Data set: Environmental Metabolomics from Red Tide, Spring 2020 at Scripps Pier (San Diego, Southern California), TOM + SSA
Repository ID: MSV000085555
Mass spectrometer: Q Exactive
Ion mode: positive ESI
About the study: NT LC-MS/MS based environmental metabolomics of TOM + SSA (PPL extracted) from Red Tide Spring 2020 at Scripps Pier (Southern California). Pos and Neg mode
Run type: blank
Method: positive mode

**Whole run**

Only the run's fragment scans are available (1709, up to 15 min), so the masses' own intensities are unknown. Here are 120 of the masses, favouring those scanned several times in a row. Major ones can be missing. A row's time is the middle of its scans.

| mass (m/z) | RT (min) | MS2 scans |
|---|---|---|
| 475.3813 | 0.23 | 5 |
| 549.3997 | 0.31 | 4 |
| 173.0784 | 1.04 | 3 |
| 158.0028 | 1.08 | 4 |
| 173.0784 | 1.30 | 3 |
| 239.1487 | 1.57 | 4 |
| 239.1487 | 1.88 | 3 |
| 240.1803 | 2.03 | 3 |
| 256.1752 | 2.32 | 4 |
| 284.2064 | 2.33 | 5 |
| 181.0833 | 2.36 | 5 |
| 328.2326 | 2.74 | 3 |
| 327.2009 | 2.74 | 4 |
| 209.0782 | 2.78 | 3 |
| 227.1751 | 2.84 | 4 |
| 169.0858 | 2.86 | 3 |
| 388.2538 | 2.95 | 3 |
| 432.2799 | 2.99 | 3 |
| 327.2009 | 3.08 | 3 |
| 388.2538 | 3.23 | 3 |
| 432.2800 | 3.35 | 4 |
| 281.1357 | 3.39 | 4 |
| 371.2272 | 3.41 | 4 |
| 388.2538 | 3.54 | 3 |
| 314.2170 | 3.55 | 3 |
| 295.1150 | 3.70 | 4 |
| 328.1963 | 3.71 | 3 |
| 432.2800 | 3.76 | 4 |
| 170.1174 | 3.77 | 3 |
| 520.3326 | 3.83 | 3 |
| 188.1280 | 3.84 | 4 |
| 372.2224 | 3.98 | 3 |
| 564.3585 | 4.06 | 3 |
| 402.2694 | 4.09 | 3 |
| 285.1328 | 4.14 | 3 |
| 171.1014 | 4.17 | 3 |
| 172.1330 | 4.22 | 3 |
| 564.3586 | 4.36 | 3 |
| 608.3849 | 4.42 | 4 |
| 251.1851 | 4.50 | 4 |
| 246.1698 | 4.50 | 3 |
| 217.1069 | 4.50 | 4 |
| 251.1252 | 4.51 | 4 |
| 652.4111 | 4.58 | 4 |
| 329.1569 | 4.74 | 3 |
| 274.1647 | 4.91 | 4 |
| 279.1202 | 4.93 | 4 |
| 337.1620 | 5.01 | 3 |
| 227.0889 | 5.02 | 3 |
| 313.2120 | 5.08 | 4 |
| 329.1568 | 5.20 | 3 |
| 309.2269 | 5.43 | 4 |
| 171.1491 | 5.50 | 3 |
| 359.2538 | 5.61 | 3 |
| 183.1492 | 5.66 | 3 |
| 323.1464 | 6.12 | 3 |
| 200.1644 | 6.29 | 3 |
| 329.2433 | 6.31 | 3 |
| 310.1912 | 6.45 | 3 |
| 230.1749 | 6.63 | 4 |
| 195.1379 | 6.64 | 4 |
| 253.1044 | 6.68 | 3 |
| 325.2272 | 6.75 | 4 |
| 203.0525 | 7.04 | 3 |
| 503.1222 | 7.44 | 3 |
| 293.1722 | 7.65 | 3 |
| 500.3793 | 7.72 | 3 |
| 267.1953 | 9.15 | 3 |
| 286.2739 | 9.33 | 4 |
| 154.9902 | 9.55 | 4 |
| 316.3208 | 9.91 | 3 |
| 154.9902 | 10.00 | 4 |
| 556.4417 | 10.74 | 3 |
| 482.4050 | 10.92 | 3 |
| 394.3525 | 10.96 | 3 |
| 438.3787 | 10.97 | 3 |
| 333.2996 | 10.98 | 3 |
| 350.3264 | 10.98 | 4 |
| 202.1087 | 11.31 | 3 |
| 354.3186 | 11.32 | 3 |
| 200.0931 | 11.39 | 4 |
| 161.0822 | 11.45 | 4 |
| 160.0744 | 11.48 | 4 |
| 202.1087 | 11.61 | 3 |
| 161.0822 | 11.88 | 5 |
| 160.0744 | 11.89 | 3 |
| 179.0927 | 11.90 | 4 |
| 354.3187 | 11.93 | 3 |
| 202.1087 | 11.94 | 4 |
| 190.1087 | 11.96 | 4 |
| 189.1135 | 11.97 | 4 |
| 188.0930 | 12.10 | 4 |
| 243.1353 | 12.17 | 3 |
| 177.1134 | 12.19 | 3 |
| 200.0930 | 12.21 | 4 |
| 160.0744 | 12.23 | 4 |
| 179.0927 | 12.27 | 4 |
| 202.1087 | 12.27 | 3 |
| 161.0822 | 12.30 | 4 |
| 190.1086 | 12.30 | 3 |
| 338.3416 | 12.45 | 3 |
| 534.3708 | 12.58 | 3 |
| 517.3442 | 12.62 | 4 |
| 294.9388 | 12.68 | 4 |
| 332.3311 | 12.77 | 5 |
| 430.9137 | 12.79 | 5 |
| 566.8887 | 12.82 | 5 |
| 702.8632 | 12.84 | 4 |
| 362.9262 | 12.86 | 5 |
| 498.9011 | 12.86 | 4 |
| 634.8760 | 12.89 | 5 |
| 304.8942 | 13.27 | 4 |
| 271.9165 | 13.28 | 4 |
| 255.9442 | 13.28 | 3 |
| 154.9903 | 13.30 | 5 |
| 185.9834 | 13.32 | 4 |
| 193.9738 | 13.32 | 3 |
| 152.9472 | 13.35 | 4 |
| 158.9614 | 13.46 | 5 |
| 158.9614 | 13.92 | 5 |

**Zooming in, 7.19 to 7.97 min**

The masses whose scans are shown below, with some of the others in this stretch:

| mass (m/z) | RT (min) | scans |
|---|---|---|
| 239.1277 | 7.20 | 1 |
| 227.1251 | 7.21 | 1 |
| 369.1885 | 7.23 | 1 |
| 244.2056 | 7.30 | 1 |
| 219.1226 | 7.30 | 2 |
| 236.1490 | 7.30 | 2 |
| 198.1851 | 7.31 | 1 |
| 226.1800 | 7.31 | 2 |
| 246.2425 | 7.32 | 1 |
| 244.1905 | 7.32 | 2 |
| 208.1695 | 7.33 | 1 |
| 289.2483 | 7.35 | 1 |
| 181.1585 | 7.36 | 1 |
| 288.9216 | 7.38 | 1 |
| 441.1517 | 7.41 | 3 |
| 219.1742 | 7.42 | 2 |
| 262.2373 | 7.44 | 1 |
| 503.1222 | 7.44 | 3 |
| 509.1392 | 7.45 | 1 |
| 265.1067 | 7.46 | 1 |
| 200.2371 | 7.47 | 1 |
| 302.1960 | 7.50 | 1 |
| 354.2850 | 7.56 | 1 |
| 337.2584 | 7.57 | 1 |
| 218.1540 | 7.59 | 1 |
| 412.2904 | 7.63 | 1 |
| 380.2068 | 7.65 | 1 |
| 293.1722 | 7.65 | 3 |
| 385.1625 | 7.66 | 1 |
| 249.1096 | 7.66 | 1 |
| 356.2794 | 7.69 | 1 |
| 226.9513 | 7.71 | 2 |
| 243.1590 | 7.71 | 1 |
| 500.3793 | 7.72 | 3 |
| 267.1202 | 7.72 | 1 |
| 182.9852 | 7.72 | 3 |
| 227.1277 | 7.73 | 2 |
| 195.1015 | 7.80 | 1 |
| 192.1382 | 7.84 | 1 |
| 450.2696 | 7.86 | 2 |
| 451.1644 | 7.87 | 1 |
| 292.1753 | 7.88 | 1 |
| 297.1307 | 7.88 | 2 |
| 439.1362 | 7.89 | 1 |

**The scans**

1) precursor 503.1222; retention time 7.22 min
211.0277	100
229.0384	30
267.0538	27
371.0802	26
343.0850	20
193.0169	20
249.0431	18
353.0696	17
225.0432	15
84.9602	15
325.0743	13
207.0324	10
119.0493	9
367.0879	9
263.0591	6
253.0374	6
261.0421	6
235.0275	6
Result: Tentative formulas, best first: C21H27O12S+ 0.26.

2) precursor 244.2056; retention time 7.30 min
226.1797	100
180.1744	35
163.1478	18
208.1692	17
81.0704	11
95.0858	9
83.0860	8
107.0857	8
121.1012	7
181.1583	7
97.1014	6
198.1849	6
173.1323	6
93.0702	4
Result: Small ions: 121.1012 C9H13+, 107.0857 C8H11+, 97.1014 C7H13+, 95.0858 C7H11+, 83.0860 C6H11+, 81.0704 C6H9+.

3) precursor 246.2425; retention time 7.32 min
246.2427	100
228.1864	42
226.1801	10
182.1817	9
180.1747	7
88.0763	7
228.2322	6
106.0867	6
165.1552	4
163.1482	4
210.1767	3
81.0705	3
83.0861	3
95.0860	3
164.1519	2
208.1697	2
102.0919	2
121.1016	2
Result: Ion formula probably C14H32NO2+. A better scan would help confirm this.

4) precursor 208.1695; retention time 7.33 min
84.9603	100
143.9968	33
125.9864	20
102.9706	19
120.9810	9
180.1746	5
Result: The ion is C13H22NO+. A better scan would help confirm this. Some main peaks are unassigned, so the spectrum may be mixed.

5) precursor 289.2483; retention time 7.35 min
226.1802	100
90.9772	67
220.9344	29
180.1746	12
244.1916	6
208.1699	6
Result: Ion formula probably C15H33N2O3+. Estimated probability 0.61.
Fragment ions:
  180.1746 C12H22N+
  208.1699 C13H22NO+
  226.1802 C13H24NO2+
  244.1916 C13H26NO3+ (C2H7N lost)

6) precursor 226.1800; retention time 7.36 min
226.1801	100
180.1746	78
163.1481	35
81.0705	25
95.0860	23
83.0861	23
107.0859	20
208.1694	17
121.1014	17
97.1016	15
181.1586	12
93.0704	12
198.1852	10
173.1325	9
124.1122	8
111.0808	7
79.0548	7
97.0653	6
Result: The ion is C13H24NO2+. Estimated probability 1.00.
Fragment ions:
  79.0548 C6H7+
  81.0705 C6H9+
  83.0861 C6H11+
  93.0704 C7H9+
  95.0860 C7H11+
  97.0653 C6H9O+
  97.1016 C7H13+
  107.0859 C8H11+
  111.0808 C7H11O+
  121.1014 C9H13+
  124.1122 C8H14N+
  163.1481 C12H19+ (CH5NO2 lost)
  173.1325 C13H17+ (2 H2O + NH3 lost)
  180.1746 C12H22N+ (CH2O2 lost)
  181.1586 C12H21O+ (CH3NO lost)
  198.1852 C12H24NO+ (CO lost)
  208.1694 C13H22NO+ (H2O lost)
  226.1801 C13H24NO2+ precursor
Chance of each structure:
  9% 13-amino-13-oxotridecanoic acid, NC(=O)CCCCCCCCCCCC(=O)O as [M+H-H2O]+ (in silico)
  3% azacyclotetradecane-2,14-dione, O=C1CCCCCCCCCCCC(=O)N1 as [M+H]+
  3% 12-(methylamino)-12-oxododecanoic acid, CNC(=O)CCCCCCCCCCC(=O)O as [M+H-H2O]+
  85% not listed

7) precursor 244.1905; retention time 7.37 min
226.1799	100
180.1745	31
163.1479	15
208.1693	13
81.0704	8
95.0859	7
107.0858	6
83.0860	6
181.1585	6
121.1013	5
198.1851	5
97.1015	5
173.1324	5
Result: C13H26NO3+; most likely C13H25NO3 as [M+H]+. No structure assigned.

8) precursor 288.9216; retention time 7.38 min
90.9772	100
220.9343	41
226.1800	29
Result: Likely inorganic or metal-containing ion. A better scan would help confirm this. Estimated probability 0.78.

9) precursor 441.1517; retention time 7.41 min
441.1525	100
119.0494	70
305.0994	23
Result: C22H26NaO8+; most likely C22H26O8 as [M+Na]+. No structure assigned. Estimated probability 0.97. Class: Benzene and substituted derivatives.
Fragment ions:
  119.0494 C8H7O+
  441.1525 C22H26NaO8+ precursor

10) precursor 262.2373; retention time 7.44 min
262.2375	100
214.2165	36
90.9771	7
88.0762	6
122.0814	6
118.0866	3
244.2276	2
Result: Ion formula probably C14H32NO3+. Estimated probability 0.69.
Fragment ions:
  88.0762 C4H10NO+
  118.0866 C5H12NO2+
  122.0814 C4H12NO3+
  214.2165 C13H28NO+ (CH4O2 lost)
  244.2276 C14H30NO2+ (H2O lost)
  262.2375 C14H32NO3+ precursor
Chance of each structure for C14H32NO3 [M]+:
  14% CCCCCCCCCC[N+](O)(CCO)CCO (in silico)
  86% not listed

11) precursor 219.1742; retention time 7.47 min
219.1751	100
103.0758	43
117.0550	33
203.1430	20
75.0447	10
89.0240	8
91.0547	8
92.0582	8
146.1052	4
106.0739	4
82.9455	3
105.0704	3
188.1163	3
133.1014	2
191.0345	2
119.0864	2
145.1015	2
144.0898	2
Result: The ion is C15H23O+. A better scan would help confirm this.

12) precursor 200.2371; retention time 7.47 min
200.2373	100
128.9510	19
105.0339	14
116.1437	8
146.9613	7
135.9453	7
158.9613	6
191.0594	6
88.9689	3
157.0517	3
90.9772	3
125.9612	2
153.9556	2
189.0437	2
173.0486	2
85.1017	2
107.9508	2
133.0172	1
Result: Ion formula probably C13H30N+.

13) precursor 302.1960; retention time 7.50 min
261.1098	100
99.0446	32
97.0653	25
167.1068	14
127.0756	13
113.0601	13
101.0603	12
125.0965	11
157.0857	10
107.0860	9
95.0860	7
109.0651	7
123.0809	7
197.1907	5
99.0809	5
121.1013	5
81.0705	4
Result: C15H28NO5+; most likely C15H24O5 as [M+NH4]+. No structure assigned. Estimated probability 0.91.
Fragment ions:
  81.0705 C6H9+
  95.0860 C7H11+
  97.0653 C6H9O+
  99.0446 C5H7O2+
  99.0809 C6H11O+
  101.0603 C5H9O2+
  107.0860 C8H11+
  109.0651 C7H9O+
  113.0601 C6H9O2+
  121.1013 C9H13+
  123.0809 C8H11O+
  125.0965 C8H13O+
  127.0756 C7H11O2+
  157.0857 C8H13O3+
  167.1068 C10H15O2+
  197.1907 C13H25O+

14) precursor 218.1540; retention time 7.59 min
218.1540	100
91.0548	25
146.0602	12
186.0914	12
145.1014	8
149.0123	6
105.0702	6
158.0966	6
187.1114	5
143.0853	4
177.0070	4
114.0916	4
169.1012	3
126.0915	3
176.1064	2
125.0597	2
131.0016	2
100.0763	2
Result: C14H20NO+; most likely C14H19NO as [M+H]+. No structure assigned. Estimated probability 0.80.
Fragment ions:
  91.0548 C7H7+
  100.0763 C5H10NO+
  105.0702 C8H9+
  114.0916 C6H12NO+
  126.0915 C7H12NO+ (C7H8 lost)
  143.0853 C11H11+ (C3H9NO lost)
  145.1014 C11H13+ (C3H7NO lost)
  146.0602 C9H8NO+ (C5H12 lost)
  158.0966 C11H12N+ (C3H8O lost)
  169.1012 C13H13+
  218.1540 C14H20NO+ precursor

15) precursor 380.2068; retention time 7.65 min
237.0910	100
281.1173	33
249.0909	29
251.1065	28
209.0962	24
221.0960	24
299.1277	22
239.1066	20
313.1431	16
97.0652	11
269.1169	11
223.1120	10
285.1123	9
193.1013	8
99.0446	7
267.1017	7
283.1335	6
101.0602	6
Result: C20H30NO6+; most likely C20H26O6 as [M+NH4]+. No structure assigned.

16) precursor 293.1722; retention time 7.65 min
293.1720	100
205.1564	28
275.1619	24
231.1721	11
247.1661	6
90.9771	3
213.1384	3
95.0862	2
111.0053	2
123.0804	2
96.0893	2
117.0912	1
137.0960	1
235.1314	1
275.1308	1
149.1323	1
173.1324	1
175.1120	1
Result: C15H26NaO4+; most likely C15H26O4 as [M+Na]+. No structure assigned. Estimated probability 0.82.
Fragment ions:
  95.0862 C7H11+
  111.0053 C3H4NaO3+
  117.0912 C6H13O2+
  123.0804 C8H11O+
  137.0960 C9H13O+
  149.1323 C11H17+
  173.1324 C13H17+
  175.1120 C12H15O+
  205.1564 C12H22NaO+ (C3H4O3 lost)
  231.1721 C14H24NaO+ (CH2O3 lost)
  235.1314 C12H20NaO3+ (C3H6O lost)
  275.1619 C15H24NaO3+ (H2O lost)
  293.1720 C15H26NaO4+ precursor

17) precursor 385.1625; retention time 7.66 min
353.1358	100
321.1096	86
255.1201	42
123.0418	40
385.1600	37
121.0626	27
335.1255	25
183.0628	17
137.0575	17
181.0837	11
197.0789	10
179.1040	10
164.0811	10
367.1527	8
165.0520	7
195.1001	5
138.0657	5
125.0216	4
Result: Appears at about the same time as scan 15, and together they fit one molecule, C20H26O6, as [M+NH4]+ there and [M+Na]+ here. So this ion is probably C20H26NaO6+.

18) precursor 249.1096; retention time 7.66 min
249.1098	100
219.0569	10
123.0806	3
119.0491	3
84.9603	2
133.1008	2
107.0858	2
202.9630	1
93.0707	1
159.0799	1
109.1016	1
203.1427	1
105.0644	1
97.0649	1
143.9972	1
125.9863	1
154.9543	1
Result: The ion is C12H18NaO4+. This ion alone may not settle the call.

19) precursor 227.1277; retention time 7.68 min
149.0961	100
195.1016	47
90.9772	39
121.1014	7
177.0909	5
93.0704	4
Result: C12H19O4+; most likely C12H18O4 as [M+H]+. No structure assigned. Estimated probability 0.98.
Fragment ions:
  93.0704 C7H9+
  121.1014 C9H13+
  149.0961 C10H13O+ (C2H6O3 lost)
  177.0909 C11H13O2+
  195.1016 C11H15O3+ (CH4O lost)

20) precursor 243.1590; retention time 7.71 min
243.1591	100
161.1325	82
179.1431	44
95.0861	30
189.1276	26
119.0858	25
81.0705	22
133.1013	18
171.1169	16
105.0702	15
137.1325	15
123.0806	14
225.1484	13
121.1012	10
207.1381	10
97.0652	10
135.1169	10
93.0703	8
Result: A weak lead: FA 13:2;O2, C13H22O4, [M+H]+. Estimated probability 0.51.
Fragment ions:
  81.0705 C6H9+
  93.0703 C7H9+
  95.0861 C7H11+
  97.0652 C6H9O+
  105.0702 C8H9+
  119.0858 C9H11+
  121.1012 C9H13+
  123.0806 C8H11O+
  133.1013 C10H13+
  135.1169 C10H15+
  137.1325 C10H17+
  161.1325 C12H17+
  171.1169 C13H15+
  179.1431 C12H19O+ (CH2O2 + H2O lost)
  189.1276 C13H17O+ (3 H2O lost)
  207.1381 C13H19O2+ (2 H2O lost)
  225.1484 C13H21O3+ (H2O lost)
  243.1591 C13H23O4+ precursor

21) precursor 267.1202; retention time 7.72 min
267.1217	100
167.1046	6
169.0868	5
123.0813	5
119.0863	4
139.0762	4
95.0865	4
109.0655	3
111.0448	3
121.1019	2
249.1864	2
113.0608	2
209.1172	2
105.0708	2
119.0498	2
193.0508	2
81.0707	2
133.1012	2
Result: Ion formula probably C12H20NaO5+. Estimated probability 0.60.
Fragment ions:
  81.0707 C6H9+
  95.0865 C7H11+
  105.0708 C8H9+
  109.0655 C7H9O+
  111.0448 C6H7O2+
  113.0608 C6H9O2+
  119.0498 C8H7O+
  119.0863 C9H11+
  121.1019 C9H13+
  123.0813 C8H11O+
  133.1012 C10H13+
  139.0762 C8H11O2+
  167.1046 C8H16NaO2+
  169.0868 C9H13O3+ (C3H7NaO2 lost)
  209.1172 C12H17O3+
  267.1217 C12H20NaO5+ precursor

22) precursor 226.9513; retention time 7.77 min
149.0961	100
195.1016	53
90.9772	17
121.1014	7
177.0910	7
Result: Unassigned.

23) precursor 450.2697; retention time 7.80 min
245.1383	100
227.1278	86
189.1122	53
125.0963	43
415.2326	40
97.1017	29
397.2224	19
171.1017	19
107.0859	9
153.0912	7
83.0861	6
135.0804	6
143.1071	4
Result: Ion formula probably C21H40NO9+.
Fragment ions:
  83.0861 C6H11+
  97.1017 C7H13+
  107.0859 C8H11+
  125.0963 C8H13O+
  135.0804 C9H11O+
  143.1071 C8H15O2+
  153.0912 C9H13O2+
  171.1017 C9H15O3+
  189.1122 C9H17O4+
  227.1278 C12H19O4+
  245.1383 C12H21O5+
  397.2224 C21H33O7+ (2 H2O + NH3 lost)

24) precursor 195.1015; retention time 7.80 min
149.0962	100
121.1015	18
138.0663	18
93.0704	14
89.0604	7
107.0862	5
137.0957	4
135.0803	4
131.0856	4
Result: The ion is C11H15O3+. A better scan would help confirm this. Estimated probability 0.97.
Fragment ions:
  93.0704 C7H9+
  107.0862 C8H11+ (C3H4O3 lost)
  121.1015 C9H13+ (C2H2O3 lost)
  131.0856 C10H11+ (CH2O2 + H2O lost)
  135.0803 C9H11O+ (C2H4O2 lost)
  137.0957 C9H13O+ (C2H2O2 lost)
  149.0962 C10H13O+ (CH2O2 lost)

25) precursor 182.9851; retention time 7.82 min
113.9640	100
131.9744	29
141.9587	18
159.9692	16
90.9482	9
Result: Likely inorganic or metal-containing ion. Estimated probability 0.80.

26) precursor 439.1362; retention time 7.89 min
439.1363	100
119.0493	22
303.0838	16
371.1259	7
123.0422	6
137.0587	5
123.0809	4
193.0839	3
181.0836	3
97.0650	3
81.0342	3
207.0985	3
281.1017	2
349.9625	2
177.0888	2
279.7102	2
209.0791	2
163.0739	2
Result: C22H24NaO8+; most likely C22H24O8 as [M+Na]+. No structure assigned. Estimated probability 0.86. Class: Benzene and substituted derivatives.
Fragment ions:
  81.0342 C5H5O+
  97.0650 C6H9O+
  119.0493 C8H7O+
  123.0422 C5H8NaO2+
  123.0809 C8H11O+
  137.0587 C6H10NaO2+
  163.0739 C8H12NaO2+
  177.0888 C9H14NaO2+
  181.0836 C8H14NaO3+
  193.0839 C9H14NaO3+
  209.0791 C9H14NaO4+
  439.1363 C22H24NaO8+ precursor

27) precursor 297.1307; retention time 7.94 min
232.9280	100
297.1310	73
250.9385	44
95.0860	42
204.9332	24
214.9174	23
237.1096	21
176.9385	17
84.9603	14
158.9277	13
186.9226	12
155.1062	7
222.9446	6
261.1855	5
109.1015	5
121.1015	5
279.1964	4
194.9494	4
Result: C13H22NaO6+; most likely C13H22O6 as [M+Na]+. No structure assigned. Some main peaks are unassigned, so the spectrum may be mixed.

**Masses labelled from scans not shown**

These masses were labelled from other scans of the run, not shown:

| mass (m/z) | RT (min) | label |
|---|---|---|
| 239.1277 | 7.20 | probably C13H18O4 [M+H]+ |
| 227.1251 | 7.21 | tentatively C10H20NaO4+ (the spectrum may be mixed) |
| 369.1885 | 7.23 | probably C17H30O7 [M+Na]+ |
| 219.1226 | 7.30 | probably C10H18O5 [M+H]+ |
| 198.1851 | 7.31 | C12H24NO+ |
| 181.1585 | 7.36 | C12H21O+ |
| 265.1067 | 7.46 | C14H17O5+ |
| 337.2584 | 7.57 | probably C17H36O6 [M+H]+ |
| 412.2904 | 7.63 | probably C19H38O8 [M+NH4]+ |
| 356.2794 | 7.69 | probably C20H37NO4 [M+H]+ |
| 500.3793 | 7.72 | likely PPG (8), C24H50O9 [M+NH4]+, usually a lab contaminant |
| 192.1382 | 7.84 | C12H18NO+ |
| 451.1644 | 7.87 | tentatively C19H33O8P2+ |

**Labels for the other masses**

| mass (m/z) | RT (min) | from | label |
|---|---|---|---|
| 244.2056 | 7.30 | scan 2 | no label |
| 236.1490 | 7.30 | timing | probably [M+NH4]+ of the molecule that gives 219.1226 (C10H18O5) |
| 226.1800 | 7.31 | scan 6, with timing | probably [M+H-H2O]+ of the molecule that gives 244.1905 (C13H25NO3) |
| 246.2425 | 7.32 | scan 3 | tentatively C14H32NO2+ |
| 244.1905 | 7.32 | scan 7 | probably C13H25NO3 [M+H]+ |
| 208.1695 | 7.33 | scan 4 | probably C13H22NO+ (the spectrum may be mixed) |
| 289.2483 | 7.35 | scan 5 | tentatively C15H33N2O3+ |
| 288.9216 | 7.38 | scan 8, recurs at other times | probably an inorganic or metal-containing ion (perhaps background, or a peak's tail) |
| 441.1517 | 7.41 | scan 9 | probably C22H26O8 [M+Na]+ |
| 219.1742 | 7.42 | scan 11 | probably C15H23O+ |
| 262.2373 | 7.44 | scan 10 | tentatively C14H32NO3+ |
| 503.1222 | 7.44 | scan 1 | no label |
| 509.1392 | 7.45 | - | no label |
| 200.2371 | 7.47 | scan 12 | tentatively C13H30N+ |
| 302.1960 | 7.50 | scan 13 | probably C15H24O5 [M+NH4]+ |
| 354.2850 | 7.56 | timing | probably [M+NH4]+ of the molecule that gives 337.2584 (C17H36O6) |
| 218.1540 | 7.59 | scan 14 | probably C14H19NO [M+H]+ |
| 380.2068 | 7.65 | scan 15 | probably C20H26O6 [M+NH4]+ |
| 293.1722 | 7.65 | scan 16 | probably C15H26O4 [M+Na]+ |
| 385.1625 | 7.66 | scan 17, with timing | probably [M+Na]+ of the molecule that gives 380.2068 (C20H26O6) |
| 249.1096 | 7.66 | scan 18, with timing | probably [M+Na]+ of the molecule that gives 227.1277 (C12H18O4) |
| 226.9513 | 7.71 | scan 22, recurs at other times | no label (perhaps background, or a peak's tail) |
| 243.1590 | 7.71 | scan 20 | tentatively FA 13:2;O2, C13H22O4 [M+H]+ |
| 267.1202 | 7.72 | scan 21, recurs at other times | tentatively C12H20NaO5+ (perhaps background, or a peak's tail) |
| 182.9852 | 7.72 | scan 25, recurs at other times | probably an inorganic or metal-containing ion (perhaps background, or a peak's tail) |
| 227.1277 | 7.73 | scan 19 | probably C12H18O4 [M+H]+ |
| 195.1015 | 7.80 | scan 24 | probably C11H15O3+ |
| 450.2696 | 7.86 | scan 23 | tentatively C21H40NO9+ |
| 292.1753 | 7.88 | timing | probably [M+NH4]+ of the molecule that gives 297.1307 (C13H22O6) |
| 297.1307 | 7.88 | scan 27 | probably C13H22O6 [M+Na]+ (the spectrum may be mixed) |
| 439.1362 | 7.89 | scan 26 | probably C22H24O8 [M+Na]+ |

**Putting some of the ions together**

- At 7.30 min, 2 masses probably come from one molecule, C10H18O5: 219.1226 [M+H]+ and 236.1490 [M+NH4]+.
- At 7.32 min, 2 masses probably come from one molecule, C13H25NO3: 244.1905 [M+H]+ and 226.1800 [M+H-H2O]+.
- At 7.57 min, 2 masses probably come from one molecule, C17H36O6: 337.2584 [M+H]+ and 354.2850 [M+NH4]+.
- At 7.65 min, 2 masses probably come from one molecule, C20H26O6: 380.2068 [M+NH4]+ and 385.1625 [M+Na]+.
- At 7.73 min, 2 masses probably come from one molecule, C12H18O4: 227.1277 [M+H]+ and 249.1096 [M+Na]+.
- At 7.88 min, 2 masses probably come from one molecule, C13H22O6: 297.1307 [M+Na]+ and 292.1753 [M+NH4]+.